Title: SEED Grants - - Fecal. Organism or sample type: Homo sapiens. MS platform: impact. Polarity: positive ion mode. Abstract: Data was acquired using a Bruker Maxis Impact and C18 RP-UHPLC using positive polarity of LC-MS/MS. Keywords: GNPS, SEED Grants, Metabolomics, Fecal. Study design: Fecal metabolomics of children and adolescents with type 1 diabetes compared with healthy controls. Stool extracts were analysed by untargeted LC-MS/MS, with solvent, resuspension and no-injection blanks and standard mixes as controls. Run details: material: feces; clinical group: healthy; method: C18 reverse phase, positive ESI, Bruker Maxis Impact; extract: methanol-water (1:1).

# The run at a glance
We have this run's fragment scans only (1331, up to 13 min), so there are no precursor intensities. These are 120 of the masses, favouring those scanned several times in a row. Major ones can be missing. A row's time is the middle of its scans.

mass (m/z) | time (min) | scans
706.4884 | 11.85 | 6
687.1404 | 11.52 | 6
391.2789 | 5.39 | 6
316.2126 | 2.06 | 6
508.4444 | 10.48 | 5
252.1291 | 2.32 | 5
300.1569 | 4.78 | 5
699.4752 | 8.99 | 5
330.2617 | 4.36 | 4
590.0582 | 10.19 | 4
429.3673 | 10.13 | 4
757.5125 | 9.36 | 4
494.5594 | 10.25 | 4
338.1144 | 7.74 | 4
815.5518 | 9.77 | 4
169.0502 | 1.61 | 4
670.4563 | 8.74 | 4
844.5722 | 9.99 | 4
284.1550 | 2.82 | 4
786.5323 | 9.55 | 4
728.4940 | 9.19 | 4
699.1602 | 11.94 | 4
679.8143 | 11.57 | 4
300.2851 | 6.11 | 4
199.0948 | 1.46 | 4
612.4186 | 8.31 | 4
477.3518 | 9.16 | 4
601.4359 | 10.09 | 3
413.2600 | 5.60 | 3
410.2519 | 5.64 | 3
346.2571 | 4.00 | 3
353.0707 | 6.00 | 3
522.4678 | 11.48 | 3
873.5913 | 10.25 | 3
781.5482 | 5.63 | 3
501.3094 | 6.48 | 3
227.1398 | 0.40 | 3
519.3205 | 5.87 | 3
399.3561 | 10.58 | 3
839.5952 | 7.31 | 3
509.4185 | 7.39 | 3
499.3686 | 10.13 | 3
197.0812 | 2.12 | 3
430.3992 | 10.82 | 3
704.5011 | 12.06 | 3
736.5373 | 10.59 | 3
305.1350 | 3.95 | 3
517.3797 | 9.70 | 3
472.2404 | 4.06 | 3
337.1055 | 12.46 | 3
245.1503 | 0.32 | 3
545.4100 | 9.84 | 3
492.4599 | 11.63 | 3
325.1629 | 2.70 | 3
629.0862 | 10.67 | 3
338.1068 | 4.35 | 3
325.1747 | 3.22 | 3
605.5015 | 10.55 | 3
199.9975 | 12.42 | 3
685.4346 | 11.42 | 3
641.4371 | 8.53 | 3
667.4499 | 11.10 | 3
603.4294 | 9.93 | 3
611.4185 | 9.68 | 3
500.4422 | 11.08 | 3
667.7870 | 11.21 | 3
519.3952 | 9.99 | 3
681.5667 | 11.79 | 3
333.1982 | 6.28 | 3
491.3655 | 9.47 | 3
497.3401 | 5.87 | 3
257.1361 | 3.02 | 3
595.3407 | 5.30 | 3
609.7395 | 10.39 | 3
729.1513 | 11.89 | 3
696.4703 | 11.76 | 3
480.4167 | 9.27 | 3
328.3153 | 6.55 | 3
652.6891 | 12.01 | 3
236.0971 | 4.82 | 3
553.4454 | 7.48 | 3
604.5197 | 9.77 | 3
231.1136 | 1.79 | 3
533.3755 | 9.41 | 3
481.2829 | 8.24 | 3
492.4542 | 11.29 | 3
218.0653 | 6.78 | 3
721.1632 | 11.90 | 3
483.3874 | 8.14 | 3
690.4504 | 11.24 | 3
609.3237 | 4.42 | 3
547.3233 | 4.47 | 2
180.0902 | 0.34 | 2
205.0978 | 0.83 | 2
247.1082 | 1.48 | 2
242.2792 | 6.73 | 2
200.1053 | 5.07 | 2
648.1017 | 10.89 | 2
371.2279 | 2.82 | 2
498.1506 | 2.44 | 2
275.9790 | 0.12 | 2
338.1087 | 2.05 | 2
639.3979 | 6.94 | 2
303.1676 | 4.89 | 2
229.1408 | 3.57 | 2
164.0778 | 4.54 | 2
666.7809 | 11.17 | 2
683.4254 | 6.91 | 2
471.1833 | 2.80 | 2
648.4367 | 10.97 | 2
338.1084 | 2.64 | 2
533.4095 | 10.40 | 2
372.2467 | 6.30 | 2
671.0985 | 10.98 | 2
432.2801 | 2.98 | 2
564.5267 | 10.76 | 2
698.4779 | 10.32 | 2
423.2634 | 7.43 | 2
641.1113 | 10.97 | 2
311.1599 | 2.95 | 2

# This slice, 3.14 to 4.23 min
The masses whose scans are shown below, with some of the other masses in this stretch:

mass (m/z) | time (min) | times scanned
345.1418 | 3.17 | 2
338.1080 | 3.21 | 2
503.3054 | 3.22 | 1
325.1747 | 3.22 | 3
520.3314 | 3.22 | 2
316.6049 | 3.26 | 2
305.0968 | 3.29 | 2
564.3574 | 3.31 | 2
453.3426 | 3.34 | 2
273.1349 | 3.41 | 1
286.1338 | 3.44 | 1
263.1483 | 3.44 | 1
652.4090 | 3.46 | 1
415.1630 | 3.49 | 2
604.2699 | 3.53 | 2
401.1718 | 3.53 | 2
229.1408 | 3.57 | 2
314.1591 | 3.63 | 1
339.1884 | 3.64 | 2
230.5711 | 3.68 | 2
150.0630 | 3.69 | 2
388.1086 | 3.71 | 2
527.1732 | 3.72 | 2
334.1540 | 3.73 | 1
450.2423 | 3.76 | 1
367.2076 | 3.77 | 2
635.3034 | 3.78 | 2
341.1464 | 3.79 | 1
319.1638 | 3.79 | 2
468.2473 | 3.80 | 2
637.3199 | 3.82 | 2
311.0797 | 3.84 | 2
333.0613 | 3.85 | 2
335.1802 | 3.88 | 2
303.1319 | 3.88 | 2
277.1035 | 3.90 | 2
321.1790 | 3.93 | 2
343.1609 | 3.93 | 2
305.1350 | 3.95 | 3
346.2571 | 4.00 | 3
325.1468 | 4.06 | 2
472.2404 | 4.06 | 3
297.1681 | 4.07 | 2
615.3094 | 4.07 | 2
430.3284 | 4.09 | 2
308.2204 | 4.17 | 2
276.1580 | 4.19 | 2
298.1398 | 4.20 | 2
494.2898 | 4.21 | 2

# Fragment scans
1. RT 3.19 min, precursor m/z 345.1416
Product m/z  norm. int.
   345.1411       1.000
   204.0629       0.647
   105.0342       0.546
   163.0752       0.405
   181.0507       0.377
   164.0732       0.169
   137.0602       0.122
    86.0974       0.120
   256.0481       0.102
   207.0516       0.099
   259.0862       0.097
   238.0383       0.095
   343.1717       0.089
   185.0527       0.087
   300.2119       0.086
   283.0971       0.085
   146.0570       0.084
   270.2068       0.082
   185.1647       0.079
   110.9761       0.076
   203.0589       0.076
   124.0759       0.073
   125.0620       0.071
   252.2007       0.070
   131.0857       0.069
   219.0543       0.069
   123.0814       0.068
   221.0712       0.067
Small ions: 125.0620 C7H9O2+, 86.0974 C5H12N+. Commonly read as 86.0974 (leucine or isoleucine immonium), though other structures fit.

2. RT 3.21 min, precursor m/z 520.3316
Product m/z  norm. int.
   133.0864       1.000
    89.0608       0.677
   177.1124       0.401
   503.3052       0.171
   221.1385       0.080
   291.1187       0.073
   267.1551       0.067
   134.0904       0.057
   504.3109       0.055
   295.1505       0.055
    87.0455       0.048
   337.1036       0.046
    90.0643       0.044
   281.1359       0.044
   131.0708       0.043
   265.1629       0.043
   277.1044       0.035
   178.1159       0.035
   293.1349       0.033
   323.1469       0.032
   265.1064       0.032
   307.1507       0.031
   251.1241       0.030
Level 3: C22H46O12 | [M+NH4]+ | undecaethylene glycol or isomer | OCCOCCOCCOCCOCCOCCOCCOCCOCCOCCOCCO. Class: Organic oxygen compounds > Organooxygen compounds.
Fragment ions:
  87.0455: C4H7O2+
  89.0608: C4H9O2+
  131.0708: C6H11O3+
  133.0864: C6H13O3+
  177.1124: C8H17O4+
  221.1385: C10H21O5+
  503.3052: C22H47O12+ (NH3 lost)

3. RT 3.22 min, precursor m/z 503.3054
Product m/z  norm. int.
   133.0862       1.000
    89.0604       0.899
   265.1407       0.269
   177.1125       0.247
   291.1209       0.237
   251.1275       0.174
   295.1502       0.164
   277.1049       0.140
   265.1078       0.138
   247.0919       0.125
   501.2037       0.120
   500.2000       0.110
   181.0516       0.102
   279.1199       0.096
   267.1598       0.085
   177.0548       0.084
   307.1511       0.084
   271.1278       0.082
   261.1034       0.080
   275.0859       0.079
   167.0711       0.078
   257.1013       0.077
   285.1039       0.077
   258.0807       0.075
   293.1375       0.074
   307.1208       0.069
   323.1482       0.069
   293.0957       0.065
Comes out with scan 2, and the two masses fit one molecule, C22H46O12, as [M+NH4]+ there and [M+H]+ here. [M+H]+ of C22H46O12, probably undecaethylene glycol, OCCOCCOCCOCCOCCOCCOCCOCCOCCOCCOCCO. (p = 0.85). Likely class: Organooxygen compounds.
Candidates for C22H46O12 [M+H]+, with the chance of each:
  undecaethylene glycol, OCCOCCOCCOCCOCCOCCOCCOCCOCCOCCOCCO: 0.85
  none of these: 0.15
Fragment ions:
  89.0604: C4H9O2+ (piece *CCOCCO)
  133.0862: C6H13O3+ (piece *CCOCCOCCO)
  167.0711: C9H11O3+
  177.0548: C10H9O3+
  177.1125: C8H17O4+ (piece *CCOCCOCCOCCO)
  181.0516: C9H9O4+
  251.1275: C14H19O4+
  257.1013: C12H17O6+
  265.1078: C14H17O5+
  267.1598: C15H23O4+

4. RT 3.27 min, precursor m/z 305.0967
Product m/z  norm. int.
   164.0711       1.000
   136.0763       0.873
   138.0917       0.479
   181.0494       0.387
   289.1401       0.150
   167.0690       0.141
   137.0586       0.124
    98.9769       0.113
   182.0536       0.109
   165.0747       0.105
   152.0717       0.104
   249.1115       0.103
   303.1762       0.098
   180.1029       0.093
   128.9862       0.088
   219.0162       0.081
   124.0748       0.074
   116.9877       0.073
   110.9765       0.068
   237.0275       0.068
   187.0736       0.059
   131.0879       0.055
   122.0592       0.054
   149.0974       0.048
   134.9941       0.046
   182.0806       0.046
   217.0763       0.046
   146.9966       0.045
Ranked ion formulas (unconfirmed): C11H17N2O8+ 0.10.

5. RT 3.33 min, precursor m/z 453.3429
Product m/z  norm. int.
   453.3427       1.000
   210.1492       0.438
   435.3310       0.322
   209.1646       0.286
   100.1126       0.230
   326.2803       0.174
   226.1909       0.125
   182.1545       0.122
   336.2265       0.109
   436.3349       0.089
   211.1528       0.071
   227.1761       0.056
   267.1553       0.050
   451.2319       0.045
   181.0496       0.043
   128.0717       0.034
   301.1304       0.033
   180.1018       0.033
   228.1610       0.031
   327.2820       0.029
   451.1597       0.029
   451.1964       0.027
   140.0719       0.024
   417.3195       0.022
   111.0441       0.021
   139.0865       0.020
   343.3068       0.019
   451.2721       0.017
Ion formula C24H45N4O4+; adduct and structure open. (p = 1.00). Likely class: Lactams.
Fragment ions:
  100.1126: C6H14N+
  111.0441: C6H7O2+
  128.0717: C6H10NO2+
  139.0865: C7H11N2O+
  140.0719: C7H10NO2+
  180.1018: C10H14NO2+
  182.1545: C11H20NO+
  209.1646: C12H21N2O+
  210.1492: C12H20NO2+
  226.1909: C12H24N3O+
  227.1761: C12H23N2O2+
  228.1610: C12H22NO3+
  326.2803: C18H36N3O2+ (C6H9NO2 lost)
  336.2265: C18H30N3O3+ (C6H15NO lost)
  343.3068: C18H39N4O2+ (C6H6O2 lost)
  417.3195: C24H41N4O2+ (2 H2O lost)
  435.3310: C24H43N4O3+ (H2O lost)
  453.3427: C24H45N4O4+ precursor

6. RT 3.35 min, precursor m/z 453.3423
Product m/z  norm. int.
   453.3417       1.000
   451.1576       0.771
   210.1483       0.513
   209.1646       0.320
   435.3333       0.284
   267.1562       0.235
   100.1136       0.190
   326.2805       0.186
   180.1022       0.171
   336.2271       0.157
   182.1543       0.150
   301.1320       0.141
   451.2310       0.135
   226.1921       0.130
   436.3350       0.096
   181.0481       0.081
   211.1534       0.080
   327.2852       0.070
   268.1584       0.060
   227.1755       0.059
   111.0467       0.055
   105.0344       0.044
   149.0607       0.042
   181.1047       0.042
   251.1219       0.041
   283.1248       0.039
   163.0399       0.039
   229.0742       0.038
Ion formula C24H45N4O4+; adduct and structure open. (p = 0.98). Likely class: Lactams. A better scan would help confirm this.
Fragment ions:
  100.1136: C6H14N+
  105.0344: C7H5O+
  149.0607: C9H9O2+
  163.0399: C9H7O3+
  180.1022: C10H14NO2+
  182.1543: C11H20NO+
  209.1646: C12H21N2O+
  226.1921: C12H24N3O+
  227.1755: C12H23N2O2+
  326.2805: C18H36N3O2+ (C6H9NO2 lost)
  336.2271: C18H30N3O3+ (C6H15NO lost)
  435.3333: C24H43N4O3+ (H2O lost)
  453.3417: C24H45N4O4+ precursor

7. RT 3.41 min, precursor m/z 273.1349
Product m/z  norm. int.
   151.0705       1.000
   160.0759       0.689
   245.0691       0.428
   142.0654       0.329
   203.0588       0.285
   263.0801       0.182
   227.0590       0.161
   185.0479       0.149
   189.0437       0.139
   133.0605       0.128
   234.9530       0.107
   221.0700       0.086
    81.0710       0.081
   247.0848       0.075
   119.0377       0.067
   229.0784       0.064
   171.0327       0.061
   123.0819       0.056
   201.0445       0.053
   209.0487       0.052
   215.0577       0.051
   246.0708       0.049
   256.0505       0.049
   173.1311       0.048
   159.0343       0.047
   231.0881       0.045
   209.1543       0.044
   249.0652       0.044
Probably not a sample metabolite as such: calcium adduct ion, CaC12H25O4+. (p = 0.55)

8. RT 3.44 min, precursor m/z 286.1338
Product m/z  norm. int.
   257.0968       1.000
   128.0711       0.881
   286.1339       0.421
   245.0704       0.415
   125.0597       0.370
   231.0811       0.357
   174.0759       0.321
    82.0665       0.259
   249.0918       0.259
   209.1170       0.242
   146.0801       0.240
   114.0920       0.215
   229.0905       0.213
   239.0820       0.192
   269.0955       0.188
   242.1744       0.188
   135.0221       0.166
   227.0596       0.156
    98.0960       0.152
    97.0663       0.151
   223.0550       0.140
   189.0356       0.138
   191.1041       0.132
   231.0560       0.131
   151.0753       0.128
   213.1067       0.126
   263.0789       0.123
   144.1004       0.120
Losses from the precursor: C3H9N to 227.0596. Small ions: 146.0801 C6H12NO3+, 98.0960 C6H12N+, 82.0665 C5H8N+.

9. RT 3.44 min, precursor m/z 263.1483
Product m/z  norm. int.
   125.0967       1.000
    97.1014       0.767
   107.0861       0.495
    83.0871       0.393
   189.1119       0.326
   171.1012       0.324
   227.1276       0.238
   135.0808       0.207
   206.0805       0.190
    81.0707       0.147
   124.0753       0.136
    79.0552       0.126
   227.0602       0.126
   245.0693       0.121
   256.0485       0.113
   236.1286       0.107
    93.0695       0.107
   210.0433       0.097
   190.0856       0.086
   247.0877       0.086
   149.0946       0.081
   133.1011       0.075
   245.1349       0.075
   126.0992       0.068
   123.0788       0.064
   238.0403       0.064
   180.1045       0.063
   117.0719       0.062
Probably MG 9:1;O2, C12H22O6, as [M+H]+. (p = 0.70).
Fragment ions:
  79.0552: C6H7+
  81.0707: C6H9+ (C6H14O6 lost)
  83.0871: C6H11+ (C6H12O6 lost)
  93.0695: C7H9+
  97.1014: C7H13+ (C5H10O6 lost)
  107.0861: C8H11+
  117.0719: C9H9+
  125.0967: C8H13O+ (C4H10O5 lost)
  133.1011: C10H13+
  135.0808: C9H11O+
  171.1012: C9H15O3+ (C3H8O3 lost)
  189.1119: C9H17O4+ (C3H6O2 lost)
  227.1276: C12H19O4+ (2 H2O lost)

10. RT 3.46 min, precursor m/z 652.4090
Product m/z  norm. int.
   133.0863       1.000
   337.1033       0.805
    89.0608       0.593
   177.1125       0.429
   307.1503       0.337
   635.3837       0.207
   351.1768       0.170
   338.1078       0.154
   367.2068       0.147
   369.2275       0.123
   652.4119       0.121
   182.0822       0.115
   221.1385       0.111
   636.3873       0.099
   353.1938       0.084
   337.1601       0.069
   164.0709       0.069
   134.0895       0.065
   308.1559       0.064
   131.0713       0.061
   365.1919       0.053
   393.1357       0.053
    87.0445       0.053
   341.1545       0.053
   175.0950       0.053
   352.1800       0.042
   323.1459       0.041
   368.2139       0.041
Tentatively HO-PEG14-OH, OCCOCCOCCOCCOCCOCCOCCOCCOCCOCCOCCOCCOCCOCCO (C28H58O15, [M+NH4]+). (p = 0.58). Likely class: Organooxygen compounds.
Candidates for C28H58O15 [M+NH4]+, with the chance of each:
  HO-PEG14-OH, OCCOCCOCCOCCOCCOCCOCCOCCOCCOCCOCCOCCOCCOCCO: 0.58
  none of these: 0.42
Fragment ions:
  87.0445: C4H7O2+
  89.0608: C4H9O2+
  131.0713: C6H11O3+
  133.0863: C6H13O3+
  164.0709: C9H10NO2+
  177.1125: C8H17O4+
  182.0822: C9H12NO3+
  221.1385: C10H21O5+
  307.1503: C24H19+
  635.3837: C28H59O15+ (NH3 lost)
  652.4119: C28H62NO15+ precursor

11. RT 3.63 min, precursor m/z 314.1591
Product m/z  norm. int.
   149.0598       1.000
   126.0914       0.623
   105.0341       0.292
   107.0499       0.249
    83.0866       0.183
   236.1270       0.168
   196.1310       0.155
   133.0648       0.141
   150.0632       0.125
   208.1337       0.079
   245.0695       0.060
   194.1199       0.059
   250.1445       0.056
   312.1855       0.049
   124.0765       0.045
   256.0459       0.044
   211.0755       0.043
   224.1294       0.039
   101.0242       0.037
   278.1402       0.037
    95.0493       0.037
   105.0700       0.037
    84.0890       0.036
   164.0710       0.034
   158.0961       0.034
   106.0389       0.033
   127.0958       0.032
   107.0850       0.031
Best ion formula, uncertain: C15H24NO6+. (p = 0.76).
Fragment ions:
  83.0866: C6H11+
  105.0341: C7H5O+
  107.0499: C7H7O+
  124.0765: C7H10NO+ (C8H14O5 lost)
  126.0914: C7H12NO+ (C8H12O5 lost)
  133.0648: C9H9O+ (C6H15NO5 lost)
  149.0598: C9H9O2+ (C6H15NO4 lost)
  194.1199: C11H16NO2+ (C4H8O4 lost)
  208.1337: C12H18NO2+ (C3H6O4 lost)
  211.0755: C14H11O2+
  236.1270: C13H18NO3+ (C2H6O3 lost)
  250.1445: C14H20NO3+ (CH2O2 + H2O lost)

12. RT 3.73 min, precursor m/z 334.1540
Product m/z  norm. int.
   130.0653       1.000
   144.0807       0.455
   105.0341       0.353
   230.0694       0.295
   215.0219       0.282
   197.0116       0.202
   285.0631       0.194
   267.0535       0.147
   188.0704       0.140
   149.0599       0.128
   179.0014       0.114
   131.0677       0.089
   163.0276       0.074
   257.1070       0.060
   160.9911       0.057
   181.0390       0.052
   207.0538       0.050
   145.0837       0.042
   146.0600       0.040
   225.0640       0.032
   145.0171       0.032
Best ion formula, uncertain: C20H20N3O2+. (p = 0.54).
Candidates for C20H19N3O2 [M+H]+, with the chance of each:
  O=C(O)C(Cc1c[nH]c2ccccc12)NCc1c[nH]c2ccccc12: 0.21
  none of these: 0.79
Fragment ions:
  105.0341: C7H5O+
  130.0653: C9H8N+
  144.0807: C10H10N+ (C10H10N2O2 lost)
  146.0600: C9H8NO+ (C11H12N2O lost)
  149.0599: C9H9O2+ (C11H11N3 lost)
  188.0704: C11H10NO2+ (C9H10N2 lost)
  207.0538: C13H7N2O+ (C7H13NO lost)
  230.0694: C15H8N3+ (C5H12O2 lost)
  257.1070: C18H13N2+ (C2H7NO2 lost)

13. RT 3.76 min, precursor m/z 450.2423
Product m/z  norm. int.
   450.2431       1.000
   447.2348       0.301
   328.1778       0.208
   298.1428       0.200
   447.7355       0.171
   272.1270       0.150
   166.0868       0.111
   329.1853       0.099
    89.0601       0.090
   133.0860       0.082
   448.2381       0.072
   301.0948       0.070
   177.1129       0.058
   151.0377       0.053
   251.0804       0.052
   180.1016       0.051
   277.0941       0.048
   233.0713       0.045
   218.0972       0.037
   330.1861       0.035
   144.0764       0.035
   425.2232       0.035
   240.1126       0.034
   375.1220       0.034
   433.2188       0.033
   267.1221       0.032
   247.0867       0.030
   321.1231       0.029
Losses from the precursor: NH3 to 433.2188. Small ions: 89.0601 C4H9O2+. Commonly read as 89.0601 (polyethylene glycol unit), though other structures fit.

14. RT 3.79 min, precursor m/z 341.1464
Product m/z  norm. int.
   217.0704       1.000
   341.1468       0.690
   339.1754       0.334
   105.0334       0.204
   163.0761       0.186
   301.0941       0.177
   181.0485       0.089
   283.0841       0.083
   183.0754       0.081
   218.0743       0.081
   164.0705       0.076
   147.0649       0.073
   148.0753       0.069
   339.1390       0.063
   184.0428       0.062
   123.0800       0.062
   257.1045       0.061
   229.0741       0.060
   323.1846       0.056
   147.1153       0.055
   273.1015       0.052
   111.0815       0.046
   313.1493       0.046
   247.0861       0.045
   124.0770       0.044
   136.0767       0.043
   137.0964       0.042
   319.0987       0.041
Likely formula C17H22N2O4 ([M+Na]+, ion C17H22N2NaO4+). This ion alone may not settle the call. (p = 0.77).
Fragment ions:
  105.0334: C7H5O+
  111.0815: C7H11O+
  124.0770: C7H10NO+
  136.0767: C8H10NO+
  137.0964: C9H13O+
  147.0649: C6H11O4+ (C11H11N2Na lost)
  163.0761: C10H11O2+ (C7H11N2NaO2 lost)
  341.1468: C17H22N2NaO4+ precursor

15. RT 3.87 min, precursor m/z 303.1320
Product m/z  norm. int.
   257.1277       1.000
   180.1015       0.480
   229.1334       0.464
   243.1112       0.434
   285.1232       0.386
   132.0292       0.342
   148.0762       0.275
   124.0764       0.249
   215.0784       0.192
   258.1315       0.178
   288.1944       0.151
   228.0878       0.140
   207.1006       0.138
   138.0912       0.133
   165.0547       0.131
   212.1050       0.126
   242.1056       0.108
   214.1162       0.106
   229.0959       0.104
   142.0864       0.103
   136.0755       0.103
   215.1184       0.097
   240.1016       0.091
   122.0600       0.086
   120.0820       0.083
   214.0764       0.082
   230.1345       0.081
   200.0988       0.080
Likely formula C16H18N2O4 ([M+H]+, ion C16H19N2O4+). (p = 0.93).
Fragment ions:
  120.0820: C8H10N+ (C8H9NO4 lost)
  122.0600: C7H8NO+ (C9H11NO3 lost)
  124.0764: C7H10NO+ (C9H9NO3 lost)
  132.0292: C4H6NO4+ (C12H13N lost)
  136.0755: C8H10NO+ (C8H9NO3 lost)
  138.0912: C8H12NO+ (C8H7NO3 lost)
  142.0864: C7H12NO2+ (C9H7NO2 lost)
  148.0762: C9H10NO+ (C7H9NO3 lost)
  165.0547: C9H9O3+ (C7H10N2O lost)
  180.1015: C10H14NO2+ (C6H5NO2 lost)
  207.1006: C12H15O3+ (C4H4N2O lost)
  215.1184: C13H15N2O+ (C3H4O3 lost)
  229.0959: C13H13N2O2+ (C3H6O2 lost)
  229.1334: C14H17N2O+ (C2H2O3 lost)
  240.1016: C15H14NO2+ (CH5NO2 lost)
  243.1112: C14H15N2O2+ (C2H4O2 lost)
  257.1277: C15H17N2O2+ (CH2O2 lost)
  285.1232: C16H17N2O3+ (H2O lost)

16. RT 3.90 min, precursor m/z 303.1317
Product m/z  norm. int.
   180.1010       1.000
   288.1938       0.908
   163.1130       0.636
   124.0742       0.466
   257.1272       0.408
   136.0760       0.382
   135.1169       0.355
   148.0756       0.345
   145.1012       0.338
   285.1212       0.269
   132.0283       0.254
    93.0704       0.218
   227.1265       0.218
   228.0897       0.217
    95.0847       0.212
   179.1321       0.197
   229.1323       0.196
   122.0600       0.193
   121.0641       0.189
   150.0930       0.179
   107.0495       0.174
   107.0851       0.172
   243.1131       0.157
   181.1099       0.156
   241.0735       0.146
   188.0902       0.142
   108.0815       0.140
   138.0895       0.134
Likely formula C16H18N2O4 ([M+H]+, ion C16H19N2O4+). A better scan would help confirm this. (p = 0.89).
Fragment ions:
  93.0704: C7H9+
  95.0847: C7H11+
  107.0495: C7H7O+ (C9H12N2O3 lost)
  107.0851: C8H11+ (C8H8N2O4 lost)
  108.0815: C7H10N+ (C9H9NO4 lost)
  121.0641: C8H9O+ (C8H10N2O3 lost)
  122.0600: C7H8NO+ (C9H11NO3 lost)
  124.0742: C7H10NO+ (C9H9NO3 lost)
  132.0283: C4H6NO4+ (C12H13N lost)
  135.1169: C10H15+ (C6H4N2O4 lost)
  136.0760: C8H10NO+ (C8H9NO3 lost)
  145.1012: C11H13+ (C5H6N2O4 lost)
  148.0756: C9H10NO+ (C7H9NO3 lost)
  150.0930: C9H12NO+ (C7H7NO3 lost)
  163.1130: C11H15O+ (C5H4N2O3 lost)
  180.1010: C10H14NO2+ (C6H5NO2 lost)
  188.0902: C8H14NO4+ (C8H5N lost)
  243.1131: C14H15N2O2+ (C2H4O2 lost)
  257.1272: C15H17N2O2+ (CH2O2 lost)
  285.1212: C16H17N2O3+ (H2O lost)

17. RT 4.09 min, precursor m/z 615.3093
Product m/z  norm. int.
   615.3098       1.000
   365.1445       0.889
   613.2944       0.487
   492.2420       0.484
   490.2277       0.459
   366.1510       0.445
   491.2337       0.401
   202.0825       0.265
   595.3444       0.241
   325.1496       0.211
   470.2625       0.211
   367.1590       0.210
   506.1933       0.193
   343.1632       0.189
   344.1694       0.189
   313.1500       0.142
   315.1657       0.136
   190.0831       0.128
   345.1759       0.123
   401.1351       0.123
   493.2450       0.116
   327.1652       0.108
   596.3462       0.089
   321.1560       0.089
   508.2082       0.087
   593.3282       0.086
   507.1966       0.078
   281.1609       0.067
Tentatively Urobilinogen, CCC1=C(C)C(Cc2[nH]c(Cc3[nH]c(CC4NC(=O)C(C)=C4CC)c(C)c3CCC(=O)O)c(CCC(=O)O)c2C)NC1=O (C33H44N4O6, [M+Na]+). (p = 0.60). Likely class: Tetrapyrroles and derivatives.
Candidates for C33H44N4O6 [M+Na]+, with the chance of each:
  Urobilinogen, CCC1=C(C)C(Cc2[nH]c(Cc3[nH]c(CC4NC(=O)C(C)=C4CC)c(C)c3CCC(=O)O)c(CCC(=O)O)c2C)NC1=O: 0.60
  CCC1=C(C)C(Cc2[nH]c(Cc3[nH]c(CC4NC(=O)C(CC)=C4C)c(C)c3CCC(=O)O)c(CCC(=O)O)c2C)NC1=O: 0.05
  none of these: 0.35
Fragment ions:
  366.1510: C23H21NNaO2+

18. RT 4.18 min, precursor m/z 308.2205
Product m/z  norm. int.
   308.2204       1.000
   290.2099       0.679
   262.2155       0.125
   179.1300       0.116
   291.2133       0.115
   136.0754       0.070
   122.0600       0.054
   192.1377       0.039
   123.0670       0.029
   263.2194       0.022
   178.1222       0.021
Likely formula C18H29NO3 ([M+H]+, ion C18H30NO3+). (p = 1.00). Likely class: Pyridines and derivatives.
Candidates for C18H29NO3 [M+H]+, with the chance of each:
  1-hydroxy-12-(5-hydroxy-6-methylpyridin-2-yl)dodecan-6-one, Cc1nc(CCCCCCC(=O)CCCCCO)ccc1O: 0.07
  CCCCCc1nc(CCCCCCCC(=O)O)ccc1O (in silico): 0.06
  none of these: 0.87
Fragment ions:
  122.0600: C7H8NO+ (C11H22O2 lost)
  136.0754: C8H10NO+ (C10H20O2 lost)
  192.1377: C12H18NO+ (C6H12O2 lost)
  262.2155: C17H28NO+ (CH2O2 lost)
  290.2099: C18H28NO2+ (H2O lost)
  308.2204: C18H30NO3+ precursor

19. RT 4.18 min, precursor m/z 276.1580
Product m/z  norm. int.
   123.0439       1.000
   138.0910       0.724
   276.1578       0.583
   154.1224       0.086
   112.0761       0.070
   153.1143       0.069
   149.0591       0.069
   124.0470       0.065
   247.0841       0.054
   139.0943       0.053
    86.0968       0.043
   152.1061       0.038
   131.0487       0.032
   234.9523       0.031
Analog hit: Piperanine | O=C(C=CCCc1ccc2c(c1)OCO2)N1CCCCC1 | [M+H]+ | delta -12.0000 | -C. (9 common, 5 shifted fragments) That gives C16H21NO3 ([M+H]+). Treat the relationship as a lead only.
Fragment ions:
  86.0968: C5H12N+ (C11H10O3 lost)
  112.0761: C6H10NO+ (C10H12O2 lost)
  123.0439: C7H7O2+ (C9H15NO lost)
  131.0487: C9H7O+ (C7H15NO2 lost)
  138.0910: C8H12NO+ (C8H10O2 lost)
  149.0591: C9H9O2+ (C7H13NO lost)
  152.1061: C9H14NO+ (C7H8O2 lost)
  154.1224: C9H16NO+ (C7H6O2 lost)
  276.1578: C16H22NO3+ precursor

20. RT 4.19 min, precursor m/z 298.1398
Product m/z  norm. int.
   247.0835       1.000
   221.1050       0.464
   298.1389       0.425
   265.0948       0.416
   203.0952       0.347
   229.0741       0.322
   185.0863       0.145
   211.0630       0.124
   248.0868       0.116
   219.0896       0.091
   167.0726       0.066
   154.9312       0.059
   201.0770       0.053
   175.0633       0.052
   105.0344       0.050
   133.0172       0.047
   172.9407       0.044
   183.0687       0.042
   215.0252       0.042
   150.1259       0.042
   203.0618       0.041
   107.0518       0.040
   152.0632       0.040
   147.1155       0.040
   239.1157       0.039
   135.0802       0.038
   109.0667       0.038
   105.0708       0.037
Comes out with scan 19, and together they fit one molecule, C16H21NO3, as [M+H]+ there and [M+Na]+ here. The ion is then C16H21NNaO3+.

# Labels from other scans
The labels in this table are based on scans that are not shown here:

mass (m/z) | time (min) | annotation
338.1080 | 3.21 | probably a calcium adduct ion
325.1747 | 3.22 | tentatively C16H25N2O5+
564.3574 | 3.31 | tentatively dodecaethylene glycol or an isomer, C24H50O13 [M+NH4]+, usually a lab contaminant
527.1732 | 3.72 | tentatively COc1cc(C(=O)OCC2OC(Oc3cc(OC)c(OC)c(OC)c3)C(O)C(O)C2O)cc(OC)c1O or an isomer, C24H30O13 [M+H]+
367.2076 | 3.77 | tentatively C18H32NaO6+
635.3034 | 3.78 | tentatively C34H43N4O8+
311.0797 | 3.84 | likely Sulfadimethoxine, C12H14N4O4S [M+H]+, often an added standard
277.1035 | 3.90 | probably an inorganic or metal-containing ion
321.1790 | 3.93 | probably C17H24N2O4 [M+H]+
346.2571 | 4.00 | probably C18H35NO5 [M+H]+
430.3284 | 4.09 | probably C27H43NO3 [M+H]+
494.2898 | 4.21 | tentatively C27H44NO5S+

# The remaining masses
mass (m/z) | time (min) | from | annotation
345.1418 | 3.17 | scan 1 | not assigned
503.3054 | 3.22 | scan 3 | likely undecaethylene glycol, C22H46O12 [M+H]+, usually a lab contaminant
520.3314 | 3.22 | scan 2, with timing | probably [M+NH4]+ of the molecule that gives 503.3054 (likely undecaethylene glycol), usually a lab contaminant
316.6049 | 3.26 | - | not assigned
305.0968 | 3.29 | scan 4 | not assigned
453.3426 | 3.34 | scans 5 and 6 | C24H45N4O4+
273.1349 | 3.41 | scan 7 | probably a calcium adduct ion
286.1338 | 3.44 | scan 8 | not assigned
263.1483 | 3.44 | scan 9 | likely MG 9:1;O2, C12H22O6 [M+H]+
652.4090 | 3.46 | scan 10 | tentatively HO-PEG14-OH, C28H58O15 [M+NH4]+, usually a lab contaminant
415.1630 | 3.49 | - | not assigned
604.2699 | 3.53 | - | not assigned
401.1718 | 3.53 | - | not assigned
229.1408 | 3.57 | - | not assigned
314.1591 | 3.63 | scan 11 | tentatively C15H24NO6+
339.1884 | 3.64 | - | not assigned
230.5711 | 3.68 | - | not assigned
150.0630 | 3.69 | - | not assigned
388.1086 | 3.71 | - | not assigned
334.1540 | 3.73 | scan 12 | tentatively C20H20N3O2+
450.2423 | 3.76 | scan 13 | not assigned
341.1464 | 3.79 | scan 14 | probably C17H22N2O4 [M+Na]+
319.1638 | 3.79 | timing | probably [M+H]+ of the molecule that gives 341.1464 (C17H22N2O4)
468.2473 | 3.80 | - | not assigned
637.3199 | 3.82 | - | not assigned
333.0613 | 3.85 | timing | probably [M+Na]+ of the molecule that gives 311.0797 (likely Sulfadimethoxine), often an added standard
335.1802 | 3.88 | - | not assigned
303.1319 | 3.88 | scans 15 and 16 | probably C16H18N2O4 [M+H]+
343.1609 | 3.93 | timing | probably [M+Na]+ of the molecule that gives 321.1790 (C17H24N2O4)
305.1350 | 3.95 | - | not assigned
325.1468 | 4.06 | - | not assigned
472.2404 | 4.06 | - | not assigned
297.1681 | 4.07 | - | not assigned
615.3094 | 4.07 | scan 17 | tentatively Urobilinogen, C33H44N4O6 [M+Na]+
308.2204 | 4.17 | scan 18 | probably C18H29NO3 [M+H]+
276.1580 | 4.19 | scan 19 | probably C16H21NO3 [M+H]+
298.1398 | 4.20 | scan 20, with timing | probably [M+Na]+ of the molecule that gives 276.1580 (C16H21NO3)

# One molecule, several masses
- At 3.22 min, 2 masses probably come from one molecule, likely undecaethylene glycol (C22H46O12), usually a lab contaminant: 503.3054 [M+H]+ and 520.3314 [M+NH4]+.
- At 3.79 min, 2 masses probably come from one molecule, C17H22N2O4: 341.1464 [M+Na]+ and 319.1638 [M+H]+.
- At 3.84 min, 2 masses probably come from one molecule, likely Sulfadimethoxine (C12H14N4O4S), often an added standard: 311.0797 [M+H]+ and 333.0613 [M+Na]+.
- At 3.93 min, 2 masses probably come from one molecule, C17H24N2O4: 321.1790 [M+H]+ and 343.1609 [M+Na]+.
- At 4.19 min, 2 masses probably come from one molecule, C16H21NO3: 276.1580 [M+H]+ and 298.1398 [M+Na]+.